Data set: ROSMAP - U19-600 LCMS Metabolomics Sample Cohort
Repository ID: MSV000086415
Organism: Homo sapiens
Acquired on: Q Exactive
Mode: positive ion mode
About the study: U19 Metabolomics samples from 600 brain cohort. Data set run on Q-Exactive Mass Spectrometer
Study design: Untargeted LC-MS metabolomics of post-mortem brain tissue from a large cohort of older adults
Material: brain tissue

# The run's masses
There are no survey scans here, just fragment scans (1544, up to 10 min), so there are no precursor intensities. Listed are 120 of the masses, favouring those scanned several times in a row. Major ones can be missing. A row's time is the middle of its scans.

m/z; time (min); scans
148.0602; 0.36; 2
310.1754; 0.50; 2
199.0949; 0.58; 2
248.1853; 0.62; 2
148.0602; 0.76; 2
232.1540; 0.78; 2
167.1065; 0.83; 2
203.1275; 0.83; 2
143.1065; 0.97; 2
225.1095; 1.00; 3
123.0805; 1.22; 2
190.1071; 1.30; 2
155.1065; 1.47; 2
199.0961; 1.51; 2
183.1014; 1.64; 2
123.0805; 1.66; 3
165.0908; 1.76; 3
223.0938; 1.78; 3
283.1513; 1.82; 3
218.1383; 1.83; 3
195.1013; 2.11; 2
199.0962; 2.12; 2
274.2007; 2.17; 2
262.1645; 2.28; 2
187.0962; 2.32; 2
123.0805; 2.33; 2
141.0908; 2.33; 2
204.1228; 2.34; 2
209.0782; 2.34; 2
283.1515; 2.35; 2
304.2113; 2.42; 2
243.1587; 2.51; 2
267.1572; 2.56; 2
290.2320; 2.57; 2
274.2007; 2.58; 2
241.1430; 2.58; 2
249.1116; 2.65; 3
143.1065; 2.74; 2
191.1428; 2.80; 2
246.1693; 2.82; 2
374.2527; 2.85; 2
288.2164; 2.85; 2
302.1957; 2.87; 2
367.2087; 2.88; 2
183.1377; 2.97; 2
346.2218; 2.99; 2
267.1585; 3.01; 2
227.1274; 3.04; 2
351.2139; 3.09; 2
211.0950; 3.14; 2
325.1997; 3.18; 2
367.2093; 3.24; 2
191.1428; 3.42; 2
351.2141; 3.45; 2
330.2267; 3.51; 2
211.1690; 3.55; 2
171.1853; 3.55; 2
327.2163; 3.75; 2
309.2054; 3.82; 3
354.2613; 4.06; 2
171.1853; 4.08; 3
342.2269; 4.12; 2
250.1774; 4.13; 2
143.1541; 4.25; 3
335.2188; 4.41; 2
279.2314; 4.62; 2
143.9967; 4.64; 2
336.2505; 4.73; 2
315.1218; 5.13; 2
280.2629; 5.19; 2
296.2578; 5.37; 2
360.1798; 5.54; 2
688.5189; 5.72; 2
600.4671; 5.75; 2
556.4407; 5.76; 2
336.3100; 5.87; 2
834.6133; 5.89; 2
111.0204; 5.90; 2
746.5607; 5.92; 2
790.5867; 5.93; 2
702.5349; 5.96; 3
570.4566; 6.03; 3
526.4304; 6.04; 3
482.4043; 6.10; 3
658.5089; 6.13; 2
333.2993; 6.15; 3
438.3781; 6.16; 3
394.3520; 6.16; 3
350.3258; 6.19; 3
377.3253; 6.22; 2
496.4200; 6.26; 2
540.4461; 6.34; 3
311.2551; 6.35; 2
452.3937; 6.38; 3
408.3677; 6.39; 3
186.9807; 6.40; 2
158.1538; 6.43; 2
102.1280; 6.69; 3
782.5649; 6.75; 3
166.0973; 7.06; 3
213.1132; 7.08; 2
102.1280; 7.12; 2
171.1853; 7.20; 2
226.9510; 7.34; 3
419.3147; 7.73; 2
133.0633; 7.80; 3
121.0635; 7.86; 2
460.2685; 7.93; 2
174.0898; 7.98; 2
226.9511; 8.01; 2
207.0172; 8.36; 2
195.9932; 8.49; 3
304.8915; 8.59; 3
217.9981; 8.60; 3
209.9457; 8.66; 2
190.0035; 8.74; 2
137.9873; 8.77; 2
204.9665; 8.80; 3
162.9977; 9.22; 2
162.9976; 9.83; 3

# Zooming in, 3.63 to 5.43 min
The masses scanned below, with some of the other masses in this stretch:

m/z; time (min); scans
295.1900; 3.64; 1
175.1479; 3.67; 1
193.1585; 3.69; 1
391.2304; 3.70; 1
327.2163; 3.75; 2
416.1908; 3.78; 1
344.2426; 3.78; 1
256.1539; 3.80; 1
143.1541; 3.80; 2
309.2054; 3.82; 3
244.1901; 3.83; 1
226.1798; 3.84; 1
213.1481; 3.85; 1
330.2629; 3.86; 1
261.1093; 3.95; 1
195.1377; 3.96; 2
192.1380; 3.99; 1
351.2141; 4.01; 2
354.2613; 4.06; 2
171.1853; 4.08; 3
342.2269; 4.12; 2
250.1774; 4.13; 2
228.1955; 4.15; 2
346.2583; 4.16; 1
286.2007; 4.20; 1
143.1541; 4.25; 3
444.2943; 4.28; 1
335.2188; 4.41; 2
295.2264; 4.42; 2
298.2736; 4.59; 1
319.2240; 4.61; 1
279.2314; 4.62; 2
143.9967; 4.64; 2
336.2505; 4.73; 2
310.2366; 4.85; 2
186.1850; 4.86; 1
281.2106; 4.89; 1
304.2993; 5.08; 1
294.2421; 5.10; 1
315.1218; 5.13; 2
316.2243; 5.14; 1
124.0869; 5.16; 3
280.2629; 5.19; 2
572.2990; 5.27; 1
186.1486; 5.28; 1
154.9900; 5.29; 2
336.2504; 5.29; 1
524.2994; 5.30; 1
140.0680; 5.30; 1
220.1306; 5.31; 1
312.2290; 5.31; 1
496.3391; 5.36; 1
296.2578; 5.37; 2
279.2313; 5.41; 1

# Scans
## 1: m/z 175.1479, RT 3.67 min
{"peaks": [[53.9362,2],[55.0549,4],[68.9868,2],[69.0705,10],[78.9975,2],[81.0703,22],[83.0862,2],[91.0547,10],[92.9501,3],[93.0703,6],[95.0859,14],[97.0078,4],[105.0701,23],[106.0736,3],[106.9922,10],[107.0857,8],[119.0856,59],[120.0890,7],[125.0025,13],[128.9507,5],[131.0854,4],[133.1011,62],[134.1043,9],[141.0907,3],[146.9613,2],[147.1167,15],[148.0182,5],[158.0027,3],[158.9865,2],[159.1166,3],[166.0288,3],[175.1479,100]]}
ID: The ion is C13H19+. Confidence 1.00.
Peaks: 55.0549 C4H7+; 69.0705 C5H9+; 81.0703 C6H9+ (C7H10 lost); 91.0547 C7H7+ (C6H12 lost); 93.0703 C7H9+ (C6H10 lost); 95.0859 C7H11+ (C6H8 lost); 105.0701 C8H9+ (C5H10 lost); 107.0857 C8H11+ (C5H8 lost); 119.0856 C9H11+ (C4H8 lost); 131.0854 C10H11+ (C3H8 lost); 133.1011 C10H13+ (C3H6 lost); 147.1167 C11H15+ (C2H4 lost); 159.1166 C12H15+ (CH4 lost); 175.1479 C13H19+ precursor

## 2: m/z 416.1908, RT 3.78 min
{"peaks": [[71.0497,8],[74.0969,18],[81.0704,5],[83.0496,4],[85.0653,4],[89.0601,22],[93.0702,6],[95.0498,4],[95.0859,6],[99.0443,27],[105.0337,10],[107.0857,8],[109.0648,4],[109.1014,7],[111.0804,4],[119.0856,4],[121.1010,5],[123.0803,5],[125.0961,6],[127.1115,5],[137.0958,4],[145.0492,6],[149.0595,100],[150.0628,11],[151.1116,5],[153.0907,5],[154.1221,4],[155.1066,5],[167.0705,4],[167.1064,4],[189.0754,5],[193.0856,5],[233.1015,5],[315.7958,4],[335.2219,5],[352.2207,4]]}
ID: C19H30NO9+; most likely C19H26O9 as [M+NH4]+. No structure assigned. Confidence 0.92. Likely class: Benzene and substituted derivatives.
Chance of each structure for C19H26O9 [M+NH4]+: O=C(CCC(=O)OCCOCCOC(=O)c1ccccc1)OCCOCCO (in silico) 0.11; not listed 0.89
Peaks: 71.0497 C4H7O+; 81.0704 C6H9+; 83.0496 C5H7O+; 89.0601 C4H9O2+; 93.0702 C7H9+; 95.0859 C7H11+; 99.0443 C5H7O2+; 105.0337 C7H5O+; 107.0857 C8H11+; 109.0648 C7H9O+; 109.1014 C8H13+; 111.0804 C7H11O+; 119.0856 C9H11+; 121.1010 C9H13+; 123.0803 C8H11O+; 125.0961 C8H13O+; 127.1115 C8H15O+; 145.0492 C6H9O4+; 149.0595 C9H9O2+; 151.1116 C10H15O+; 153.0907 C9H13O2+; 154.1221 C9H16NO+; 155.1066 C9H15O2+; 167.1064 C10H15O2+; 189.0754 C8H13O5+; 193.0856 C11H13O3+; 233.1015 C10H17O6+

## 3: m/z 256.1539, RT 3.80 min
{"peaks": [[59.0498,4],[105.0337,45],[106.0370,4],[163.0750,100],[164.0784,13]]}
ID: C13H22NO4+; most likely C13H18O4 as [M+NH4]+. No structure assigned. Confidence 0.97. Likely class: Benzene and substituted derivatives.
Chance of each structure for C13H18O4 [M+NH4]+: 1-(2-hydroxypropoxy)propan-2-yl benzoate, CC(O)COCC(C)OC(=O)c1ccccc1 0.28; 1-(1-hydroxypropan-2-yloxy)propan-2-yl benzoate, CC(CO)OCC(C)OC(=O)c1ccccc1 0.09; 2-(2-hydroxypropoxy)propyl benzoate, CC(O)COC(C)COC(=O)c1ccccc1 0.07; 2-(1-hydroxypropan-2-yloxy)propyl benzoate, CC(CO)OC(C)COC(=O)c1ccccc1 0.03; not listed 0.53
Peaks: 105.0337 C7H5O+; 163.0750 C10H11O2+

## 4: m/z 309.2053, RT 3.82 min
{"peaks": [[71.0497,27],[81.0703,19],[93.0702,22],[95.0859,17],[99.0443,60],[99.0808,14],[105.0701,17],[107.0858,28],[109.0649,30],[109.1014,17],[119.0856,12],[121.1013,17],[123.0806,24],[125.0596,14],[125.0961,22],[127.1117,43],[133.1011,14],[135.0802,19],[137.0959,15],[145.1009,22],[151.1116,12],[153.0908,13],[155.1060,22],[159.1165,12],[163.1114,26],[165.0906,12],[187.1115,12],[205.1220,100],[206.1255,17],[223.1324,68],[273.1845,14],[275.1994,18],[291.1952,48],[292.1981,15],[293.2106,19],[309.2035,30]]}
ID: The ion is C18H29O4+. Confidence 0.99.
Peaks: 71.0497 C4H7O+; 81.0703 C6H9+; 93.0702 C7H9+; 95.0859 C7H11+; 99.0443 C5H7O2+; 99.0808 C6H11O+; 105.0701 C8H9+; 107.0858 C8H11+; 109.0649 C7H9O+; 109.1014 C8H13+; 119.0856 C9H11+; 121.1013 C9H13+; 123.0806 C8H11O+; 125.0596 C7H9O2+; 125.0961 C8H13O+; 127.1117 C8H15O+; 133.1011 C10H13+; 135.0802 C9H11O+; 137.0959 C9H13O+; 145.1009 C11H13+; 151.1116 C10H15O+; 153.0908 C9H13O2+; 155.1060 C9H15O2+; 159.1165 C12H15+; 163.1114 C11H15O+; 165.0906 C10H13O2+; 205.1220 C13H17O2+; 223.1324 C13H19O3+ (C5H10O lost); 273.1845 C18H25O2+ (2 H2O lost); 291.1952 C18H27O3+ (H2O lost); 309.2035 C18H29O4+ precursor

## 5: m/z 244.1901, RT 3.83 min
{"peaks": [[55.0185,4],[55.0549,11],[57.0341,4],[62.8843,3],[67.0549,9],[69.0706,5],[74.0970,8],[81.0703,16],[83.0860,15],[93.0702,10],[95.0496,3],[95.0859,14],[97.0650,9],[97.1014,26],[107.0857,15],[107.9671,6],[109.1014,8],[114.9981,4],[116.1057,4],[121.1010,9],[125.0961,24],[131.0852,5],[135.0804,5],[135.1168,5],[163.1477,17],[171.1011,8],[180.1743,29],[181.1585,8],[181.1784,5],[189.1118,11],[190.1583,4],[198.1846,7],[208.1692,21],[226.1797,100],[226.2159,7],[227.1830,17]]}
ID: C13H26NO3+; most likely C13H25NO3 as [M+H]+. No structure assigned. Confidence 0.95. Likely class: Fatty Acyls.
Chance of each structure for C13H25NO3 [M+H]+: 13-amino-13-oxotridecanoic acid, NC(=O)CCCCCCCCCCCC(=O)O (in silico) 0.21; not listed 0.79
Peaks: 55.0549 C4H7+; 57.0341 C3H5O+; 67.0549 C5H7+; 69.0706 C5H9+; 74.0970 C4H12N+; 81.0703 C6H9+; 83.0860 C6H11+; 93.0702 C7H9+; 95.0859 C7H11+; 97.0650 C6H9O+; 97.1014 C7H13+; 107.0857 C8H11+; 109.1014 C8H13+; 121.1010 C9H13+; 125.0961 C8H13O+; 131.0852 C10H11+; 135.1168 C10H15+; 163.1477 C12H19+; 171.1011 C9H15O3+ (C4H11N lost); 180.1743 C12H22N+ (CH2O2 + H2O lost); 181.1585 C12H21O+ (CH5NO2 lost); 190.1583 C13H20N+ (3 H2O lost); 198.1846 C12H24NO+ (CH2O2 lost); 208.1692 C13H22NO+ (2 H2O lost); 226.1797 C13H24NO2+ (H2O lost)

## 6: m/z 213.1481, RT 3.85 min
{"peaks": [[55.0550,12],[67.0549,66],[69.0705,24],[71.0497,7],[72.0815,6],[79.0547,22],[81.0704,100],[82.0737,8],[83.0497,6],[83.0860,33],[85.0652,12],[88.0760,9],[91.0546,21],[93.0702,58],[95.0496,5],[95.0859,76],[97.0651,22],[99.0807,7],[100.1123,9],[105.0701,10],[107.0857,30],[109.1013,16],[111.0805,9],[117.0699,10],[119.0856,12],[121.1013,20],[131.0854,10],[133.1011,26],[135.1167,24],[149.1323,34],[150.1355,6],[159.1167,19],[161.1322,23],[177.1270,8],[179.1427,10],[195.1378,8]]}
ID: The ion is C12H21O3+. Confidence 1.00.
Chance of each structure for C12H22O4 [M+H-H2O]+: Dodecanedioic acid, O=C(O)CCCCCCCCCCC(=O)O 0.13; not listed 0.87
Peaks: 55.0550 C4H7+; 67.0549 C5H7+; 69.0705 C5H9+; 71.0497 C4H7O+; 79.0547 C6H7+; 81.0704 C6H9+; 83.0497 C5H7O+; 83.0860 C6H11+; 85.0652 C5H9O+; 91.0546 C7H7+; 93.0702 C7H9+; 95.0496 C6H7O+; 95.0859 C7H11+; 97.0651 C6H9O+; 99.0807 C6H11O+; 105.0701 C8H9+; 107.0857 C8H11+; 109.1013 C8H13+; 111.0805 C7H11O+; 117.0699 C9H9+; 119.0856 C9H11+; 121.1013 C9H13+ (C3H8O3 lost); 131.0854 C10H11+; 133.1011 C10H13+; 135.1167 C10H15+ (C2H6O3 lost); 149.1323 C11H17+ (CH2O2 + H2O lost); 159.1167 C12H15+ (3 H2O lost); 177.1270 C12H17O+ (2 H2O lost); 195.1378 C12H19O2+ (H2O lost)

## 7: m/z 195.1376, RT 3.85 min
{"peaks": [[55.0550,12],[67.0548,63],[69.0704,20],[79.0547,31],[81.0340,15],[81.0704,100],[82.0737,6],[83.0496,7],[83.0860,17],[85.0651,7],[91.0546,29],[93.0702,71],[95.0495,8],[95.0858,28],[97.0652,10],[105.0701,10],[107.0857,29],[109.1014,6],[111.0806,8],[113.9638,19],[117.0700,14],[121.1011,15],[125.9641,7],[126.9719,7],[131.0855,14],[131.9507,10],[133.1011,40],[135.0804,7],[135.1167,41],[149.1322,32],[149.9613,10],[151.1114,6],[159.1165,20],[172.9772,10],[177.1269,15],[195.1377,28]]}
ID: The ion is C12H19O2+. Confidence 1.00.
Peaks: 55.0550 C4H7+; 67.0548 C5H7+; 69.0704 C5H9+; 79.0547 C6H7+; 81.0340 C5H5O+; 81.0704 C6H9+; 83.0496 C5H7O+; 83.0860 C6H11+; 85.0651 C5H9O+; 91.0546 C7H7+; 93.0702 C7H9+; 95.0495 C6H7O+; 95.0858 C7H11+; 97.0652 C6H9O+ (C6H10O lost); 105.0701 C8H9+ (C4H10O2 lost); 107.0857 C8H11+ (C4H8O2 lost); 109.1014 C8H13+ (C4H6O2 lost); 111.0806 C7H11O+ (C5H8O lost); 117.0700 C9H9+; 121.1011 C9H13+ (C3H6O2 lost); 131.0855 C10H11+; 133.1011 C10H13+ (C2H6O2 lost); 135.0804 C9H11O+ (C3H8O lost); 135.1167 C10H15+ (C2H4O2 lost); 149.1322 C11H17+ (CH2O2 lost); 151.1114 C10H15O+ (C2H4O lost); 159.1165 C12H15+ (2 H2O lost); 177.1269 C12H17O+ (H2O lost); 195.1377 C12H19O2+ precursor

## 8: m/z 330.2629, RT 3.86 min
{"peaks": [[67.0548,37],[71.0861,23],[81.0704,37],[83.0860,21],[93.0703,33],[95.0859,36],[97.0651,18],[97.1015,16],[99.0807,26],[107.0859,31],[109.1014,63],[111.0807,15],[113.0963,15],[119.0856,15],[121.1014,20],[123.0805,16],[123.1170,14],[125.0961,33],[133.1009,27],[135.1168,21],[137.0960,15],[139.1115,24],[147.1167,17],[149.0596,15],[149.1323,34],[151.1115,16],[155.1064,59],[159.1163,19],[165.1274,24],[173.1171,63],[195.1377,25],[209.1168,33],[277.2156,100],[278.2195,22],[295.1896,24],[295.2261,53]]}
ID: C18H36NO4+; most likely C18H32O4 as [M+NH4]+. No structure assigned. Confidence 0.96.
Peaks: 67.0548 C5H7+; 71.0861 C5H11+; 81.0704 C6H9+; 83.0860 C6H11+; 93.0703 C7H9+; 95.0859 C7H11+; 97.0651 C6H9O+; 97.1015 C7H13+; 99.0807 C6H11O+; 107.0859 C8H11+; 109.1014 C8H13+; 111.0807 C7H11O+; 113.0963 C7H13O+; 119.0856 C9H11+; 121.1014 C9H13+; 123.0805 C8H11O+; 123.1170 C9H15+; 125.0961 C8H13O+; 133.1009 C10H13+; 135.1168 C10H15+; 137.0960 C9H13O+; 139.1115 C9H15O+; 147.1167 C11H15+; 149.0596 C9H9O2+; 149.1323 C11H17+; 151.1115 C10H15O+; 155.1064 C9H15O2+; 159.1163 C12H15+; 165.1274 C11H17O+; 173.1171 C9H17O3+; 277.2156 C18H29O2+ (2 H2O + NH3 lost)

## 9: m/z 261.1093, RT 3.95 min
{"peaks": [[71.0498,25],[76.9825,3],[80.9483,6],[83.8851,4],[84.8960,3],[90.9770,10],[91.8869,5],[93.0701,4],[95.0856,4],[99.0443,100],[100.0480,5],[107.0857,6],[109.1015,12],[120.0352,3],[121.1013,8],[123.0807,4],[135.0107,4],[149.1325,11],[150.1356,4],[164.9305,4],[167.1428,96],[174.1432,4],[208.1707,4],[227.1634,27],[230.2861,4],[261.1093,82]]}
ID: C13H18NaO4+; most likely C13H18O4 as [M+Na]+. No structure assigned. Confidence 0.93. Likely class: Benzene and substituted derivatives. This ion alone may not settle the call.
Peaks: 71.0498 C4H7O+; 99.0443 C5H7O2+; 107.0857 C8H11+; 109.1015 C8H13+; 121.1013 C9H13+; 123.0807 C8H11O+; 149.1325 C11H17+; 261.1093 C13H18NaO4+ precursor

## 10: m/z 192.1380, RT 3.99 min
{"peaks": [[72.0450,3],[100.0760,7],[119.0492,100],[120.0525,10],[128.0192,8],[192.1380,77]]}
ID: The ion is C12H18NO+. Confidence 1.00. Likely class: Benzene and substituted derivatives.
Peaks: 100.0760 C5H10NO+ (C7H8 lost); 119.0492 C8H7O+ (C4H11N lost); 192.1380 C12H18NO+ precursor

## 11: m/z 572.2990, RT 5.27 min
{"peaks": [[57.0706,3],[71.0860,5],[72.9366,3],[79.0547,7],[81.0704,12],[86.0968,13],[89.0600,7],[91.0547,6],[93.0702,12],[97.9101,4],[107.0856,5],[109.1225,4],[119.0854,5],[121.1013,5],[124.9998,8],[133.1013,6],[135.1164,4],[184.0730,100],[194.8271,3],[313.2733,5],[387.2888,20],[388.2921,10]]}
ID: Probably LPS 22:5, C28H46NO9P, as [M+H]+. This scan alone may not settle the call. Confidence 0.81.
Peaks: 71.0860 C5H11+; 79.0547 C6H7+; 81.0704 C6H9+; 86.0968 C5H12N+; 89.0600 C4H9O2+; 91.0547 C7H7+; 93.0702 C7H9+; 107.0856 C8H11+; 119.0854 C9H11+; 121.1013 C9H13+; 124.9998 C2H6O4P+; 133.1013 C10H13+; 184.0730 C5H15NO4P+; 313.2733 C19H37O3+; 387.2888 C25H39O3+

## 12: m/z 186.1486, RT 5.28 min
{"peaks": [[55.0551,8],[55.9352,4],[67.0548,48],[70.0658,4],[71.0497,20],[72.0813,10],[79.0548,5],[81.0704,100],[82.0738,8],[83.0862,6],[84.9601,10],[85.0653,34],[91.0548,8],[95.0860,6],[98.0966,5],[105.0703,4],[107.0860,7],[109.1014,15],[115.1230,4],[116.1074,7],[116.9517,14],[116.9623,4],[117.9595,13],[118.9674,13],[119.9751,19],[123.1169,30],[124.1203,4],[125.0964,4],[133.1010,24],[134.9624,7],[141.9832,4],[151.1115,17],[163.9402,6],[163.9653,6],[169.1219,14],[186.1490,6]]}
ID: C10H20NO2+; most likely C10H16O2 as [M+NH4]+. No structure assigned. Confidence 0.78.
Peaks: 55.0551 C4H7+; 67.0548 C5H7+; 71.0497 C4H7O+; 79.0548 C6H7+; 81.0704 C6H9+; 83.0862 C6H11+; 85.0653 C5H9O+; 91.0548 C7H7+; 95.0860 C7H11+ (C3H9NO2 lost); 107.0860 C8H11+; 109.1014 C8H13+ (C2H7NO2 lost); 123.1169 C9H15+ (CH5NO2 lost); 133.1010 C10H13+ (2 H2O + NH3 lost); 151.1115 C10H15O+ (H2O + NH3 lost); 169.1219 C10H17O2+ (NH3 lost); 186.1490 C10H20NO2+ precursor

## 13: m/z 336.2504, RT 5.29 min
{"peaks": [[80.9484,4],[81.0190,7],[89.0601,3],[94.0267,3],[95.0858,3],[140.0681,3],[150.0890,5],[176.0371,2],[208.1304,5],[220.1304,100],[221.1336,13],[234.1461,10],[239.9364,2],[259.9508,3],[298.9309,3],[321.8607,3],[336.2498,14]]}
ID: C18H35NNaO3+; most likely C18H35NO3 as [M+Na]+. No structure assigned. This scan alone may not settle the call. Confidence 0.77.
Peaks: 150.0890 C7H13NNaO+; 208.1304 C10H19NNaO2+; 220.1304 C11H19NNaO2+; 234.1461 C12H21NNaO2+; 336.2498 C18H35NNaO3+ precursor

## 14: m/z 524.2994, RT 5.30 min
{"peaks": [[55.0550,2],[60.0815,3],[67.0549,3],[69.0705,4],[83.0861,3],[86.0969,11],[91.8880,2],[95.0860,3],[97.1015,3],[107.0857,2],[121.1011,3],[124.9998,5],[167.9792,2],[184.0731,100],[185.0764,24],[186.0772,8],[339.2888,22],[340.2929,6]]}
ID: A weak lead: PC 16:1;O, C24H46NO9P, [M+H]+. Confidence 0.67.
Peaks: 69.0705 C5H9+; 86.0969 C5H12N+; 124.9998 C2H6O4P+; 184.0731 C5H15NO4P+; 339.2888 C21H39O3+

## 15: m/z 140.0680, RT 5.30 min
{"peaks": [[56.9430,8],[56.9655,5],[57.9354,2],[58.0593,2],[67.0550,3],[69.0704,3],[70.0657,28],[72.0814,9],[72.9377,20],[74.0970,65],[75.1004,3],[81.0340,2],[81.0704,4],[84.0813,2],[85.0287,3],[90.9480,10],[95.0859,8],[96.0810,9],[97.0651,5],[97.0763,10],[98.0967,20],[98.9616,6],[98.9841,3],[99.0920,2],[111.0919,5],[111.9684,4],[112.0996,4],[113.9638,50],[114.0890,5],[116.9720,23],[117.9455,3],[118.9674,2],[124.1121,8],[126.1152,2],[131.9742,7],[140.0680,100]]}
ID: Tentative composition C5H11NNaO2+. Possibly formed in the source.

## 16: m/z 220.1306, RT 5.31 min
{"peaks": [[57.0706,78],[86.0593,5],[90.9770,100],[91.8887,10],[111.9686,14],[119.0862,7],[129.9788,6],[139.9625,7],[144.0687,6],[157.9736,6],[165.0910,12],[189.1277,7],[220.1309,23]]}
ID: Reads as inorganic or metal-containing ion. This scan alone may not settle the call. Confidence 0.78.

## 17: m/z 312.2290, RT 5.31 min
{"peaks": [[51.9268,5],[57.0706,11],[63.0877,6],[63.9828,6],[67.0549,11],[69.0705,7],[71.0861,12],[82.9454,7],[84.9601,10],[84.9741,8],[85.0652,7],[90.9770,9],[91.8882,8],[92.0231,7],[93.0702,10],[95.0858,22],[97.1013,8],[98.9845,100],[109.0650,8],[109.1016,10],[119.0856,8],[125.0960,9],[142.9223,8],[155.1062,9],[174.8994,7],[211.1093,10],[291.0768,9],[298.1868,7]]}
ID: C14H35NO4P+; most likely C14H31O4P as [M+NH4]+. No structure assigned. This scan alone may not settle the call. Confidence 0.79.
Chance of each structure for C14H31O4P [M+NH4]+: dibutyl hexyl phosphate, CCCCCCOP(=O)(OCCCC)OCCCC 0.19; not listed 0.81
Peaks: 57.0706 C4H9+; 67.0549 C5H7+; 69.0705 C5H9+; 71.0861 C5H11+; 85.0652 C5H9O+; 93.0702 C7H9+; 95.0858 C7H11+; 97.1013 C7H13+; 98.9845 H4O4P+; 109.0650 C7H9O+; 109.1016 C8H13+; 119.0856 C9H11+; 125.0960 C8H13O+; 211.1093 C8H20O4P+

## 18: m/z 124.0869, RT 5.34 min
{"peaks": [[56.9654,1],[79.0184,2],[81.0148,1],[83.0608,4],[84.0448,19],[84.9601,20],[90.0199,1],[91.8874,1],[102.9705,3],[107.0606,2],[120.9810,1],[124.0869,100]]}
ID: Tentative composition C6H10N3+. This scan alone may not settle the call.

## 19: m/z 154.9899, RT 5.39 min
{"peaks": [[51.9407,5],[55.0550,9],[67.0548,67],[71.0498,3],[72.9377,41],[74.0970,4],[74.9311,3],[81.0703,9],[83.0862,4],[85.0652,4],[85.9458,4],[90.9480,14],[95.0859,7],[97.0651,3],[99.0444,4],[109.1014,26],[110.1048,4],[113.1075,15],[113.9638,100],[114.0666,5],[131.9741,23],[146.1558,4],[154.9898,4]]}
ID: Probably not a sample metabolite as such: iron adduct ion, FeC4H7N2O+. Confidence 0.94.

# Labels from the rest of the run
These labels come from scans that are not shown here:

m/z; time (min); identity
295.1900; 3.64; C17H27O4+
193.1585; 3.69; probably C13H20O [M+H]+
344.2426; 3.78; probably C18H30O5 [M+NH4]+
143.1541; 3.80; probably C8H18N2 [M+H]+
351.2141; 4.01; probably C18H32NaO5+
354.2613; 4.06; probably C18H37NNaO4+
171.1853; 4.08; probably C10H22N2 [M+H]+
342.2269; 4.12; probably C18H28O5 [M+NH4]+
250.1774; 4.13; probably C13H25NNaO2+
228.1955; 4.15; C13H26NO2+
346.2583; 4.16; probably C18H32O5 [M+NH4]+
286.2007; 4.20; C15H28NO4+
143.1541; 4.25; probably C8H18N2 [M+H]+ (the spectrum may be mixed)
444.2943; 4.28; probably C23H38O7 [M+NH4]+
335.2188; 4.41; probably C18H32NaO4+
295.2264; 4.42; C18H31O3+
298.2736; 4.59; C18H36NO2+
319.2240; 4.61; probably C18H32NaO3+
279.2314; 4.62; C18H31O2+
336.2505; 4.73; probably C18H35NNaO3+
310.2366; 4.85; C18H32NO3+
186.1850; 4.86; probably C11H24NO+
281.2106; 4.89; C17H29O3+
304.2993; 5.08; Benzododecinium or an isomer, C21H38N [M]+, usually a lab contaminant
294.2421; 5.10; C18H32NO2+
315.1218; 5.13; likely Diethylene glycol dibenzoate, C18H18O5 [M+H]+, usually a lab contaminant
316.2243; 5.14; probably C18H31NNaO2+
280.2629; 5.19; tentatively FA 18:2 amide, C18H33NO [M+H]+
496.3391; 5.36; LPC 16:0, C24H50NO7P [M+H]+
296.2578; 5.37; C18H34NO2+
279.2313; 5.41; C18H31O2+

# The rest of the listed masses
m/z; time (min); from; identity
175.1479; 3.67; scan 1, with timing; probably [M+H-H2O]+ of the molecule that gives 193.1585 (C13H20O)
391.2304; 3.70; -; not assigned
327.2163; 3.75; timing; probably [M+H]+ of the molecule that gives 344.2426 (C18H30O5)
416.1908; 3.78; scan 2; probably C19H26O9 [M+NH4]+
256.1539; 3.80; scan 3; probably C13H18O4 [M+NH4]+
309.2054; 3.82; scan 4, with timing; probably [M+H-H2O]+ of the molecule that gives 344.2426 (C18H30O5)
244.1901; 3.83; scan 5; probably C13H25NO3 [M+H]+
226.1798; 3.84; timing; probably [M+H-H2O]+ of the molecule that gives 244.1901 (C13H25NO3)
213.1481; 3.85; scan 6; C12H21O3+
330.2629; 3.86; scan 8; probably C18H32O4 [M+NH4]+
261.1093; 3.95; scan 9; probably C13H18O4 [M+Na]+
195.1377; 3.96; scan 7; C12H19O2+
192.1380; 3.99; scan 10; C12H18NO+
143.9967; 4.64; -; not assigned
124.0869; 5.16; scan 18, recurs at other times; tentatively C6H10N3+ (perhaps background, or a peak's tail)
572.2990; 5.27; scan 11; likely LPS 22:5, C28H46NO9P [M+H]+
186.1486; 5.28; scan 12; probably C10H16O2 [M+NH4]+
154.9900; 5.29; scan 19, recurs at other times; probably an iron adduct ion (perhaps background, or a peak's tail)
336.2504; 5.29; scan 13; probably C18H35NO3 [M+Na]+
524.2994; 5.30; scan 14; tentatively PC 16:1;O, C24H46NO9P [M+H]+
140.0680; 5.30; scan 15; tentatively C5H11NNaO2+
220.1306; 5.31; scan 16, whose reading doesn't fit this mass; not assigned
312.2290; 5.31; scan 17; probably C14H31O4P [M+NH4]+

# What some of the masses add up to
- At 3.69 min, 2 masses probably come from one molecule, C13H20O: 193.1585 [M+H]+ and 175.1479 [M+H-H2O]+.
- At 3.78 min, 3 masses probably come from one molecule, C18H30O5: 344.2426 [M+NH4]+, 327.2163 [M+H]+ and 309.2054 [M+H-H2O]+.
- At 3.83 min, 2 masses probably come from one molecule, C13H25NO3: 244.1901 [M+H]+ and 226.1798 [M+H-H2O]+.